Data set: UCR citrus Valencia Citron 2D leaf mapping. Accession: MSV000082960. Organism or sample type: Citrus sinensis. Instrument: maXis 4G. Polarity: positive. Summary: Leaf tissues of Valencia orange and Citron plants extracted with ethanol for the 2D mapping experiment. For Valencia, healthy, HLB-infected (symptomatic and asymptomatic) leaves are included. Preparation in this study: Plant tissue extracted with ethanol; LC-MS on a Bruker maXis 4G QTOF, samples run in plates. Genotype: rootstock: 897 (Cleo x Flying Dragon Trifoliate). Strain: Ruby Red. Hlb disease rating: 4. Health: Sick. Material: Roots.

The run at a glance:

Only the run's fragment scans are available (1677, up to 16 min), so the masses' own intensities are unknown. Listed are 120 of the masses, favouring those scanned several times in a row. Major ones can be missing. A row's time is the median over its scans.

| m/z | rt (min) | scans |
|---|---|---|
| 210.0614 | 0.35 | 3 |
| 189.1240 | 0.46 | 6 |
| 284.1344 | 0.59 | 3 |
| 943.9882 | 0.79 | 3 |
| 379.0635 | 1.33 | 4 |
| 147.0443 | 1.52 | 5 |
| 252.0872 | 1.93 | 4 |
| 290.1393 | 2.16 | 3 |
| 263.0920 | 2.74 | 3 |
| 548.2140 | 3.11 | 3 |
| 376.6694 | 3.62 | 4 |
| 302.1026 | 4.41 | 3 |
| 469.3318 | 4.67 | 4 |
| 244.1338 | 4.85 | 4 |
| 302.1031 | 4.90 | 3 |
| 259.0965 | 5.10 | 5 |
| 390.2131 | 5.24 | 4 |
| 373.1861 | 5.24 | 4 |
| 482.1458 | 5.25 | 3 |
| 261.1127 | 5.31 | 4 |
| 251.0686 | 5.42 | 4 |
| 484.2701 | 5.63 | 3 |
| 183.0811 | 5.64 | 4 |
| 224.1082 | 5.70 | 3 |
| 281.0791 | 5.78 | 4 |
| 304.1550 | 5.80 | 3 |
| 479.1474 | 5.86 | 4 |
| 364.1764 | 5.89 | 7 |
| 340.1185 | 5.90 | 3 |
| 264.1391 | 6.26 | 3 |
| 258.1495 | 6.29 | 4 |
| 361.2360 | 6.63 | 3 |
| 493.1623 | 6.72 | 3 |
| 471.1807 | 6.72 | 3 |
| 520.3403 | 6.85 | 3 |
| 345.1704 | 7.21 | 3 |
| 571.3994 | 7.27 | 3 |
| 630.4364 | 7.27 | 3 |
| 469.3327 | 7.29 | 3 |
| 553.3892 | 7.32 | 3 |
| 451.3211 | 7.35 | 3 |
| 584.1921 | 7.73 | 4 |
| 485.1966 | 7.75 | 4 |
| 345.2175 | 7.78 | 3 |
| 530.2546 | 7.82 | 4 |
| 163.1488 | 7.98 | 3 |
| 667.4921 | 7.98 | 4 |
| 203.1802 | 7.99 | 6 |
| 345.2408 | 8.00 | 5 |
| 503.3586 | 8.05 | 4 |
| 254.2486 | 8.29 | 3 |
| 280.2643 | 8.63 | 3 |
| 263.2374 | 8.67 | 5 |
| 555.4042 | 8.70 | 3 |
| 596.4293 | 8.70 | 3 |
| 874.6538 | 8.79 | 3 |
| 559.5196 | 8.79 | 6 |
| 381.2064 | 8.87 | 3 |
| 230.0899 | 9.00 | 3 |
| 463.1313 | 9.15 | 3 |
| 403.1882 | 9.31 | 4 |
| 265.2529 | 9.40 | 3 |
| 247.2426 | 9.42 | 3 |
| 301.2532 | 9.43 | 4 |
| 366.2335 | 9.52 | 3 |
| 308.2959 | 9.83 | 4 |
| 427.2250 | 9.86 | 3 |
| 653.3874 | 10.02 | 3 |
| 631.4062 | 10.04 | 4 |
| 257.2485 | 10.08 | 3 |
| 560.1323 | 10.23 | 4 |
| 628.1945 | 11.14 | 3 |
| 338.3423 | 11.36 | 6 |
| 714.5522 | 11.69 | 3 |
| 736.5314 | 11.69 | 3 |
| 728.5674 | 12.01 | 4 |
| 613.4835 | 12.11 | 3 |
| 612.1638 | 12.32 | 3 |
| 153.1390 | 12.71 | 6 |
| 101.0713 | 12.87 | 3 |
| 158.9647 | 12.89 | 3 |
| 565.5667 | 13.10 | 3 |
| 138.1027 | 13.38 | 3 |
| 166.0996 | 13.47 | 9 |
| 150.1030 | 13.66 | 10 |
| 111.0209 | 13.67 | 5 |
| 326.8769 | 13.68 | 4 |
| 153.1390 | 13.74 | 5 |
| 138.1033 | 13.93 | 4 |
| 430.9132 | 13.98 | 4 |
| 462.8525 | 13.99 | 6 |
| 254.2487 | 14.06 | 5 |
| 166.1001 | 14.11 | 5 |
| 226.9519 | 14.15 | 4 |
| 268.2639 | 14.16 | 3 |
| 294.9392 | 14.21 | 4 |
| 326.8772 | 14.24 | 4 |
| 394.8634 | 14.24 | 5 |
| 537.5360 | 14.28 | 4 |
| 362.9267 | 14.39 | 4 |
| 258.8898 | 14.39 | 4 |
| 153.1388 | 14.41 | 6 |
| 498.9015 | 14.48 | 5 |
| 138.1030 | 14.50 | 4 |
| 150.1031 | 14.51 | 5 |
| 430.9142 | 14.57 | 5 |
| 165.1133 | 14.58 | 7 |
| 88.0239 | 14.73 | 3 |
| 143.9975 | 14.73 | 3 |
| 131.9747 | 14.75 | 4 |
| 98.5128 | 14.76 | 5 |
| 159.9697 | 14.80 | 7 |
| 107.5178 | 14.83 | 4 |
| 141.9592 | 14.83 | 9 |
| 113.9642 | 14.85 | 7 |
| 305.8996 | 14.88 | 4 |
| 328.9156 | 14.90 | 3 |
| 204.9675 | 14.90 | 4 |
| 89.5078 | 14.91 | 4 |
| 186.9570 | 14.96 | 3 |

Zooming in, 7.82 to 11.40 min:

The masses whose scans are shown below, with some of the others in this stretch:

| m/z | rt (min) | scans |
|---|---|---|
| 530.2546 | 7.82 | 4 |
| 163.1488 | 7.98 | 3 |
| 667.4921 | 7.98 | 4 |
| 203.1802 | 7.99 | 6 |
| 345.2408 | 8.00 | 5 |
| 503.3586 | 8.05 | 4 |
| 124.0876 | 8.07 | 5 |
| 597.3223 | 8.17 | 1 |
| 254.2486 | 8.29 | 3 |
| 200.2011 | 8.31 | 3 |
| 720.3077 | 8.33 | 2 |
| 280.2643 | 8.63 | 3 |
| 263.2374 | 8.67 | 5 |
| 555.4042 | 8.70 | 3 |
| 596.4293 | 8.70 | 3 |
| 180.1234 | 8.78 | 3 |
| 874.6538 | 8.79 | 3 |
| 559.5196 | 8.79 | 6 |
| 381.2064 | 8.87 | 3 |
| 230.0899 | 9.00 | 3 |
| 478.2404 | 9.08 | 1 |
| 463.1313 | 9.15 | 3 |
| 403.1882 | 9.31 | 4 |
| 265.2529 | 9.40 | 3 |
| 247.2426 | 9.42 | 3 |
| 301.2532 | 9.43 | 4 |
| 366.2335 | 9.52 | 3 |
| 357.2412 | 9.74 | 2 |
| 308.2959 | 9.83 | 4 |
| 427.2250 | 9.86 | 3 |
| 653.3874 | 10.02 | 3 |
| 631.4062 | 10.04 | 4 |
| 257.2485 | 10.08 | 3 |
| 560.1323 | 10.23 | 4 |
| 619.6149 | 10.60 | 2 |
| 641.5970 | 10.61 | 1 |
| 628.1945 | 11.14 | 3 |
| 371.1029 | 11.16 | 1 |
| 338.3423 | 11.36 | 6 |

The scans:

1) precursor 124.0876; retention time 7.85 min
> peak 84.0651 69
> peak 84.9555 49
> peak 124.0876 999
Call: Best ion formula, uncertain: C6H10N3+. This scan alone may not settle the call.

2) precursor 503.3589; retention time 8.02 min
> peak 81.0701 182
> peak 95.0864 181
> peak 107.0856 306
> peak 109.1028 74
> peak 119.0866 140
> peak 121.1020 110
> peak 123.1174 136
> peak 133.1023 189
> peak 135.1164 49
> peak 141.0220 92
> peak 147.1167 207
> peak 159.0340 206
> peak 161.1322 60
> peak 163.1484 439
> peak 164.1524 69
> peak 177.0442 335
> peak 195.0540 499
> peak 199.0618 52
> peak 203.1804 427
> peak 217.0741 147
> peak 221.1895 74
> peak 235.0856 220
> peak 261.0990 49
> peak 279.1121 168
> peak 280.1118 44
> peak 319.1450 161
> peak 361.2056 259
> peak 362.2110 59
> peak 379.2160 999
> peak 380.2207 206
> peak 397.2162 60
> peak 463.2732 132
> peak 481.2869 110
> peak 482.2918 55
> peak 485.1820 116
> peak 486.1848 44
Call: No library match. No confident formula. By mass alone: 163.1484 C12H19+, 147.1167 C11H15+, 123.1174 C9H15+, 121.1020 C9H13+, 107.0856 C8H11+, 95.0864 C7H11+, 81.0701 C6H9+.

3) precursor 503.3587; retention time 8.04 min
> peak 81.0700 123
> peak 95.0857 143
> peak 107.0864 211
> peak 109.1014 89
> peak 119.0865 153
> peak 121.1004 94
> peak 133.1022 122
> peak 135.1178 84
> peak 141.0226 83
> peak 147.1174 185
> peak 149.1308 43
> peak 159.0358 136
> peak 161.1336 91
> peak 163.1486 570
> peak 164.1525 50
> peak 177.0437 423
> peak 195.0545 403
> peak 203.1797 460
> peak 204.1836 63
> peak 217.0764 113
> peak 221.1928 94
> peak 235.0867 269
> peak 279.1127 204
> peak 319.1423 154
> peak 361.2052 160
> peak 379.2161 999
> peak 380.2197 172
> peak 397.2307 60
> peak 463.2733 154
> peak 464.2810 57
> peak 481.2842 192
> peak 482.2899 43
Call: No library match. No confident formula. By mass alone: 163.1486 C12H19+, 147.1174 C11H15+, 135.1178 C10H15+, 119.0865 C9H11+, 109.1014 C8H13+, 107.0864 C8H11+, 95.0857 C7H11+, 81.0700 C6H9+.

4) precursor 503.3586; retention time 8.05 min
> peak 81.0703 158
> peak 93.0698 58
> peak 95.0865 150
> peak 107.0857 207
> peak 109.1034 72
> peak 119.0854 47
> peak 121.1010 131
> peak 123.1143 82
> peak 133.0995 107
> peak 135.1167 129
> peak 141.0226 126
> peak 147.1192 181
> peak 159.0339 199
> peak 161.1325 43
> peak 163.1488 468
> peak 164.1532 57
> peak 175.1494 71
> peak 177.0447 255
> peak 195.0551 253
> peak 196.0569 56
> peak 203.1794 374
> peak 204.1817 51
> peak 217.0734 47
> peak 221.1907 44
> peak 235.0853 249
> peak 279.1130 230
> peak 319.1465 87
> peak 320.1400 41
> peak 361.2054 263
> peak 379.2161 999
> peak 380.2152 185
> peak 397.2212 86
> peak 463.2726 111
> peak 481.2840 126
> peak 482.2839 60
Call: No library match. No confident formula. By mass alone: 163.1488 C12H19+, 135.1167 C10H15+, 121.1010 C9H13+, 107.0857 C8H11+, 95.0865 C7H11+, 93.0698 C7H9+, 81.0703 C6H9+.

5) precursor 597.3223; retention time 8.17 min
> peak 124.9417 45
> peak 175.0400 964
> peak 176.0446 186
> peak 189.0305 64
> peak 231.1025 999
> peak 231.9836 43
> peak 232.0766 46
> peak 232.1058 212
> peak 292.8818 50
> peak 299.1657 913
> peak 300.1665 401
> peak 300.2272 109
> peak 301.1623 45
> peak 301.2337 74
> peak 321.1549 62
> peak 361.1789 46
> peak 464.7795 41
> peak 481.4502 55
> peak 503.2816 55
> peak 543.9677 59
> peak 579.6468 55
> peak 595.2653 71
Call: Ion formula C38H45O6+; adduct and structure open.
Assigned peaks:
175.0400 C10H7O3+
231.1025 C14H15O3+
299.1657 C19H23O3+
301.1623 C15H25O6+
361.1789 C24H25O3+
503.2816 C32H39O5+ loss of C6H6O

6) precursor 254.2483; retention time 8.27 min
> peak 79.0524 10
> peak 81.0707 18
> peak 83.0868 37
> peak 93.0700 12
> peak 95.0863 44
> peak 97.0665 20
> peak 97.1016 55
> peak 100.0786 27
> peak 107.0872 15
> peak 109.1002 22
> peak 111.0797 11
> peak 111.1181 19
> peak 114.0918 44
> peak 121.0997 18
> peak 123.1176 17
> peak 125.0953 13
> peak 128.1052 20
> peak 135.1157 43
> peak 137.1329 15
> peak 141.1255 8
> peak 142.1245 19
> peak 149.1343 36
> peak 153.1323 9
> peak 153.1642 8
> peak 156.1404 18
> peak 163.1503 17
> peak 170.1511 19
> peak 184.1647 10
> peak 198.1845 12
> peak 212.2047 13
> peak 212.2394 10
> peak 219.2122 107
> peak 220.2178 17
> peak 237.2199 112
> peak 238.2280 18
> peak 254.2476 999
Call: Ion formula C16H32NO+; adduct and structure open.
Assigned peaks:
81.0707 C6H9+
83.0868 C6H11+
93.0700 C7H9+
95.0863 C7H11+
97.1016 C7H13+
109.1002 C8H13+
111.0797 C7H11O+
111.1181 C8H15+
114.0918 C6H12NO+
121.0997 C9H13+
123.1176 C9H15+
125.0953 C8H13O+
135.1157 C10H15+
137.1329 C10H17+
153.1642 C11H21+
198.1845 C12H24NO+ loss of C4H8
219.2122 C16H27+ loss of H2O + NH3
237.2199 C16H29O+ loss of NH3
254.2476 precursor

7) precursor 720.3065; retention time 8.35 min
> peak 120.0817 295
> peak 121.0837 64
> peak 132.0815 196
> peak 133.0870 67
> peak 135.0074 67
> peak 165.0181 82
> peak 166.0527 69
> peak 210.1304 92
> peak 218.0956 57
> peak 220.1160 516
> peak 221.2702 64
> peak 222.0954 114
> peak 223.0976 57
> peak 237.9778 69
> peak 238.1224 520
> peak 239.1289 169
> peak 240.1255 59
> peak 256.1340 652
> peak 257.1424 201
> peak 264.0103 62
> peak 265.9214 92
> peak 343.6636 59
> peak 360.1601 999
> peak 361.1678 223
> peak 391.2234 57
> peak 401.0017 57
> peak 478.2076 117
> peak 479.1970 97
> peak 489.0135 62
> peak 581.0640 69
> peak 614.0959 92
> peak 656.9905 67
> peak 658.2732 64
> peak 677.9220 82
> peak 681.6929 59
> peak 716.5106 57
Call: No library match. No confident formula. By mass alone: 132.0815 C9H10N+, 120.0817 C8H10N+.

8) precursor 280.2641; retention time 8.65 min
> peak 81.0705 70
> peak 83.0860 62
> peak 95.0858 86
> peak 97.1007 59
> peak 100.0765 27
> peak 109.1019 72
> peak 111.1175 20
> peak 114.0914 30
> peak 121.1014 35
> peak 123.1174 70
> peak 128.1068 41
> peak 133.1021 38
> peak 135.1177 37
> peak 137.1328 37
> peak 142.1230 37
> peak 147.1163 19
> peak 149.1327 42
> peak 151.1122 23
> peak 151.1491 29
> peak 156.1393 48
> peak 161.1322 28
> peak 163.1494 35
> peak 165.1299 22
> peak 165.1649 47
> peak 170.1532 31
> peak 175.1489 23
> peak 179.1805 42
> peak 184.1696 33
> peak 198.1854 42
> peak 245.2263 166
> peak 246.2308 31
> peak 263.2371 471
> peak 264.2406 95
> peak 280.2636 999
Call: Ion formula C18H34NO+; adduct and structure open.
Assigned peaks:
81.0705 C6H9+
83.0860 C6H11+
95.0858 C7H11+
97.1007 C7H13+
100.0765 C5H10NO+
109.1019 C8H13+
111.1175 C8H15+
114.0914 C6H12NO+
121.1014 C9H13+
123.1174 C9H15+
128.1068 C7H14NO+
133.1021 C10H13+
135.1177 C10H15+
137.1328 C10H17+
142.1230 C8H16NO+
147.1163 C11H15+
149.1327 C11H17+
151.1122 C10H15O+
151.1491 C11H19+
156.1393 C9H18NO+
163.1494 C12H19+
165.1649 C12H21+
170.1532 C10H20NO+
179.1805 C13H23+
184.1696 C11H22NO+ loss of C7H12
198.1854 C12H24NO+ loss of C6H10
245.2263 C18H29+ loss of H2O + NH3
263.2371 C18H31O+ loss of NH3
280.2636 precursor

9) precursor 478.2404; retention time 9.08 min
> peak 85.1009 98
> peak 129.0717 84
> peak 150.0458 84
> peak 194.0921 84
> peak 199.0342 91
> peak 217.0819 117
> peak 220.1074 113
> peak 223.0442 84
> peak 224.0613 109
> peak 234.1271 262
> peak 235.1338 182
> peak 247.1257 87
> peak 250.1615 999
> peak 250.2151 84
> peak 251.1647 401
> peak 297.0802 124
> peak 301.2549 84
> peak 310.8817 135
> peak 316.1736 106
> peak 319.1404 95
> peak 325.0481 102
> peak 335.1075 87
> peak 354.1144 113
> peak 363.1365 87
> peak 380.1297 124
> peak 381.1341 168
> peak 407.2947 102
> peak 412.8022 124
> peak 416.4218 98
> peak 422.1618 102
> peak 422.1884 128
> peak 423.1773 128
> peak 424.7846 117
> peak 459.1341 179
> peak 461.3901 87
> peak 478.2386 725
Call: Best formula C25H28FN7O2 as [M+H]+; not identified further.
Assigned peaks:
85.1009 C6H13+
129.0717 C7H10FO+
150.0458 C7H5FN3+
194.0921 C9H12N3O2+
217.0819 C9H9N6O+
220.1074 C11H14N3O2+
224.0613 C13H7FN3+
235.1338 C12H16FN4+
247.1257 C14H16FN2O+
250.1615 C15H21FNO+
297.0802 C15H10FN4O2+
316.1736 C16H22N5O2+
335.1075 C17H12FN6O+
363.1365 C19H16FN6O+
380.1297 C18H15FN7O2+ loss of C7H14
478.2386 precursor

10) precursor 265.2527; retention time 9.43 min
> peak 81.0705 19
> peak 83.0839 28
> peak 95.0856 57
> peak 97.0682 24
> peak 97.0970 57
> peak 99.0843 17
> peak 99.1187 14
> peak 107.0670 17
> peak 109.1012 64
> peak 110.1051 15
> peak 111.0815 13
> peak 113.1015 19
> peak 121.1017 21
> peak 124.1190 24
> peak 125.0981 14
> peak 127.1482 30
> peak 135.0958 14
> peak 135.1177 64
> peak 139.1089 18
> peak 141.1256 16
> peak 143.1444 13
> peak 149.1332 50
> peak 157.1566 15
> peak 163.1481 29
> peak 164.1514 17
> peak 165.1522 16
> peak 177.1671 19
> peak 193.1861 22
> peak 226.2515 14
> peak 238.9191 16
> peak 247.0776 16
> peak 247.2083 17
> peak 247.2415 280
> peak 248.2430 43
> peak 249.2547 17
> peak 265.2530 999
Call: Ion formula C18H33O+; adduct and structure open.
Assigned peaks:
81.0705 C6H9+
95.0856 C7H11+
109.1012 C8H13+
111.0815 C7H11O+
121.1017 C9H13+
127.1482 C9H19+
135.1177 C10H15+
143.1444 C9H19O+
149.1332 C11H17+
163.1481 C12H19+
247.2415 C18H31+ loss of H2O
265.2530 precursor

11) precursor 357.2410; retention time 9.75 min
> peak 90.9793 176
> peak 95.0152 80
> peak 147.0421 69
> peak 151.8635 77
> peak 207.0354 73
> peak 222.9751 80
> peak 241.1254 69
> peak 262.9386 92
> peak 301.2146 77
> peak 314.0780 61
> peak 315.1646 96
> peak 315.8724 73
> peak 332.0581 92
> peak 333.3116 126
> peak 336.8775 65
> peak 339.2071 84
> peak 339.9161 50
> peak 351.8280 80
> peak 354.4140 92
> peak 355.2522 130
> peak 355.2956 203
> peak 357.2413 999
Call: Best ion formula, uncertain: C21H34NaO3+. This ion alone may not settle the call.

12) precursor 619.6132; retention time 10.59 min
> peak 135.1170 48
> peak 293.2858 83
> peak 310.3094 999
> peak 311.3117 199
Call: Ion formula C40H79N2O2+; adduct and structure open.
Assigned peaks:
135.1170 C10H15+
293.2858 C20H37O+
310.3094 C20H40NO+

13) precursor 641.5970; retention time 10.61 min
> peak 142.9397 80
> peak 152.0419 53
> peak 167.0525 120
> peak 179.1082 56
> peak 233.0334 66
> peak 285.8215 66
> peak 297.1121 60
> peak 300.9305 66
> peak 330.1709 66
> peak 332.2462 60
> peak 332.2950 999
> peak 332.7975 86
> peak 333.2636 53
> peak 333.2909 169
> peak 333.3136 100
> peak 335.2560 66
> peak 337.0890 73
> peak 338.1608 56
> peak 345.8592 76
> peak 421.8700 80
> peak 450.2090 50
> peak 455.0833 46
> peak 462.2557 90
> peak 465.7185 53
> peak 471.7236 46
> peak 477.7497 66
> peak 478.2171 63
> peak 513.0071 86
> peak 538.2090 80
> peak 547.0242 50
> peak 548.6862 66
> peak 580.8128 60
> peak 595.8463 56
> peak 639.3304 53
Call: Ion formula C40H78N2NaO2+; adduct and structure open. This ion alone may not settle the call.
Assigned peaks:
333.2909 C21H37N2O+

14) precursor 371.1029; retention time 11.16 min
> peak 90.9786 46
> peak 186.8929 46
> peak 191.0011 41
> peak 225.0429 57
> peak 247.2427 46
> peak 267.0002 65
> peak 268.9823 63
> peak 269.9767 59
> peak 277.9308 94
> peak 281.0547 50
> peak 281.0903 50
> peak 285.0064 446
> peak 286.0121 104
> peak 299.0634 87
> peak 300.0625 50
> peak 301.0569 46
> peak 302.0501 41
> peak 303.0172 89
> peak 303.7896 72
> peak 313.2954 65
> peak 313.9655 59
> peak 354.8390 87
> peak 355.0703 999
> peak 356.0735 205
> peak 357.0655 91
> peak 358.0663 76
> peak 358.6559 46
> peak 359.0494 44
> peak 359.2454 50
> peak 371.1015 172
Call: Reads as siloxane background ion.

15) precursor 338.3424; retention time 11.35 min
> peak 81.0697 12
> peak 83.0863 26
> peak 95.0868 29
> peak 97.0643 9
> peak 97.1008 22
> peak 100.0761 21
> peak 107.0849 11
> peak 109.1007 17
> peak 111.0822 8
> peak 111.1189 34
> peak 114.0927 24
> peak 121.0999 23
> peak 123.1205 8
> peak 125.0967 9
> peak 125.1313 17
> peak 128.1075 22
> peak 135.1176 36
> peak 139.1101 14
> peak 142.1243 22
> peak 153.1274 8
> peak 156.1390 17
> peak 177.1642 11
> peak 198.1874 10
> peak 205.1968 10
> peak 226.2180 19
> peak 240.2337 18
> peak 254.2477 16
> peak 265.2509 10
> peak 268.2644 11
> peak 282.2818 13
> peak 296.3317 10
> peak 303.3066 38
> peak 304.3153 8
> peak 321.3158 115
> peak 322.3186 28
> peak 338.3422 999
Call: Ion formula C22H44NO+; adduct and structure open. Class: Fatty Acyls.
Assigned peaks:
81.0697 C6H9+
83.0863 C6H11+
95.0868 C7H11+
97.0643 C6H9O+
97.1008 C7H13+
100.0761 C5H10NO+
107.0849 C8H11+
109.1007 C8H13+
114.0927 C6H12NO+
121.0999 C9H13+
125.0967 C8H13O+
125.1313 C9H17+
128.1075 C7H14NO+
135.1176 C10H15+
139.1101 C9H15O+
153.1274 C10H17O+
156.1390 C9H18NO+
177.1642 C13H21+
226.2180 C14H28NO+
240.2337 C15H30NO+ loss of C7H14
254.2477 C16H32NO+ loss of C6H12
265.2509 C18H33O+ loss of C4H11N
268.2644 C17H34NO+ loss of C5H10
296.3317 C20H42N+ loss of C2H2O
303.3066 C22H39+ loss of H2O + NH3
321.3158 C22H41O+ loss of NH3
338.3422 precursor

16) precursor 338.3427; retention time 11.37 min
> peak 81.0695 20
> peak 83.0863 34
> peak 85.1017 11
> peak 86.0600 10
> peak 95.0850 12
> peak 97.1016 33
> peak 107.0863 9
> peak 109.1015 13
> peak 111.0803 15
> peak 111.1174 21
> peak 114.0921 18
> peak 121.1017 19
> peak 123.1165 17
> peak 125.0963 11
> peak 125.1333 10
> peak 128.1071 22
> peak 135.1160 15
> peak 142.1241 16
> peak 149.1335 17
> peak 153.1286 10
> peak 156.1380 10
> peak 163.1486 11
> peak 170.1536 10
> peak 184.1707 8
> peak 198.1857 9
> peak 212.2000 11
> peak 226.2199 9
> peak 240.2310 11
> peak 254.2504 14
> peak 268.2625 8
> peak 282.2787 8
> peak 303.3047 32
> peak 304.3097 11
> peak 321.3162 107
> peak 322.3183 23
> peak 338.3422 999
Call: [M+H]+ of FA 22:1 amide, C22H43NO; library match, given at the level the spectrum supports. The chain is known only by its carbons and double bonds. Belongs to fatty acid amide.
Assigned peaks:
81.0695 C6H9+
83.0863 C6H11+
85.1017 C6H13+
86.0600 C4H8NO+
95.0850 C7H11+
97.1016 C7H13+
107.0863 C8H11+
109.1015 C8H13+
111.0803 C7H11O+
111.1174 C8H15+
114.0921 C6H12NO+
121.1017 C9H13+
123.1165 C9H15+
125.0963 C8H13O+
125.1333 C9H17+
128.1071 C7H14NO+
135.1160 C10H15+
149.1335 C11H17+
153.1286 C10H17O+
156.1380 C9H18NO+
163.1486 C12H19+
170.1536 C10H20NO+
184.1707 C11H22NO+
198.1857 C12H24NO+
212.2000 C13H26NO+
240.2310 C15H30NO+ loss of C7H14
268.2625 C17H34NO+ loss of C5H10
282.2787 C18H36NO+ loss of C4H8
303.3047 C22H39+ loss of H2O + NH3
321.3162 C22H41O+ loss of NH3
338.3422 precursor

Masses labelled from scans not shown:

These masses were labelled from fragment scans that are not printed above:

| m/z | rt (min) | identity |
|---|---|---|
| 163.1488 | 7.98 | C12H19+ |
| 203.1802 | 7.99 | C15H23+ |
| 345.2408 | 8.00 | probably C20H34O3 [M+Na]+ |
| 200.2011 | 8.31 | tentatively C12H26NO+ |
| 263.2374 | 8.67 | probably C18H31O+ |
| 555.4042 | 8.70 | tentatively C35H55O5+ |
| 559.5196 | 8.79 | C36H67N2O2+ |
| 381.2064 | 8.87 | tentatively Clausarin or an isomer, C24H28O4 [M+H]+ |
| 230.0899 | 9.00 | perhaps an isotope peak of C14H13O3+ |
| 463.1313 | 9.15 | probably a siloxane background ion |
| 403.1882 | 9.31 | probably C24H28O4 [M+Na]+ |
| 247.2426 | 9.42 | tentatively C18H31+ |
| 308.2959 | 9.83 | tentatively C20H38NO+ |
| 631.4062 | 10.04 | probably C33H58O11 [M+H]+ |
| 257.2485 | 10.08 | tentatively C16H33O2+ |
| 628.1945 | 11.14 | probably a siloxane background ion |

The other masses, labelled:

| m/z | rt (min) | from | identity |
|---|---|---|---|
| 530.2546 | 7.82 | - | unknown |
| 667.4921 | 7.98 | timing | probably [2M+Na]+ of the molecule that gives 345.2408 (C20H34O3) |
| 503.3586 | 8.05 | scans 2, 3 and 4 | unknown |
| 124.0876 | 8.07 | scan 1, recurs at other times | tentatively C6H10N3+ (perhaps background, or a peak's tail) |
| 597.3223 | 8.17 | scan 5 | C38H45O6+ |
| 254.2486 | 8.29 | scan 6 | C16H32NO+ |
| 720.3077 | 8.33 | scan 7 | unknown |
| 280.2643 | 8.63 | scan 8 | C18H34NO+ |
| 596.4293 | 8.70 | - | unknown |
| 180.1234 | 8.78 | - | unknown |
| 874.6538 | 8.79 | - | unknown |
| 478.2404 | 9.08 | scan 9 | probably C25H28FN7O2 [M+H]+ |
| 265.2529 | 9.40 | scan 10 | C18H33O+ |
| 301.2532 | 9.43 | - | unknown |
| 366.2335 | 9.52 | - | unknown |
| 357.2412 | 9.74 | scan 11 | tentatively C21H34NaO3+ |
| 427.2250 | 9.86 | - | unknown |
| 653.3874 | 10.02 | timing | probably [M+Na]+ of the molecule that gives 631.4062 (C33H58O11) |
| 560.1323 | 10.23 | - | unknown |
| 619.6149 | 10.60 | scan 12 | C40H79N2O2+ |
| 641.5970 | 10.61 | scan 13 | probably C40H78N2NaO2+ |
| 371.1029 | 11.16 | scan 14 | probably a siloxane background ion |
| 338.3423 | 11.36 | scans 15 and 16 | putatively FA 22:1 amide, C22H43NO [M+H]+, usually a lab contaminant |

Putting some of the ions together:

- At 8.00 min, 2 masses probably come from one molecule, C20H34O3: 345.2408 [M+Na]+ and 667.4921 [2M+Na]+.
- At 10.04 min, 2 masses probably come from one molecule, C33H58O11: 631.4062 [M+H]+ and 653.3874 [M+Na]+.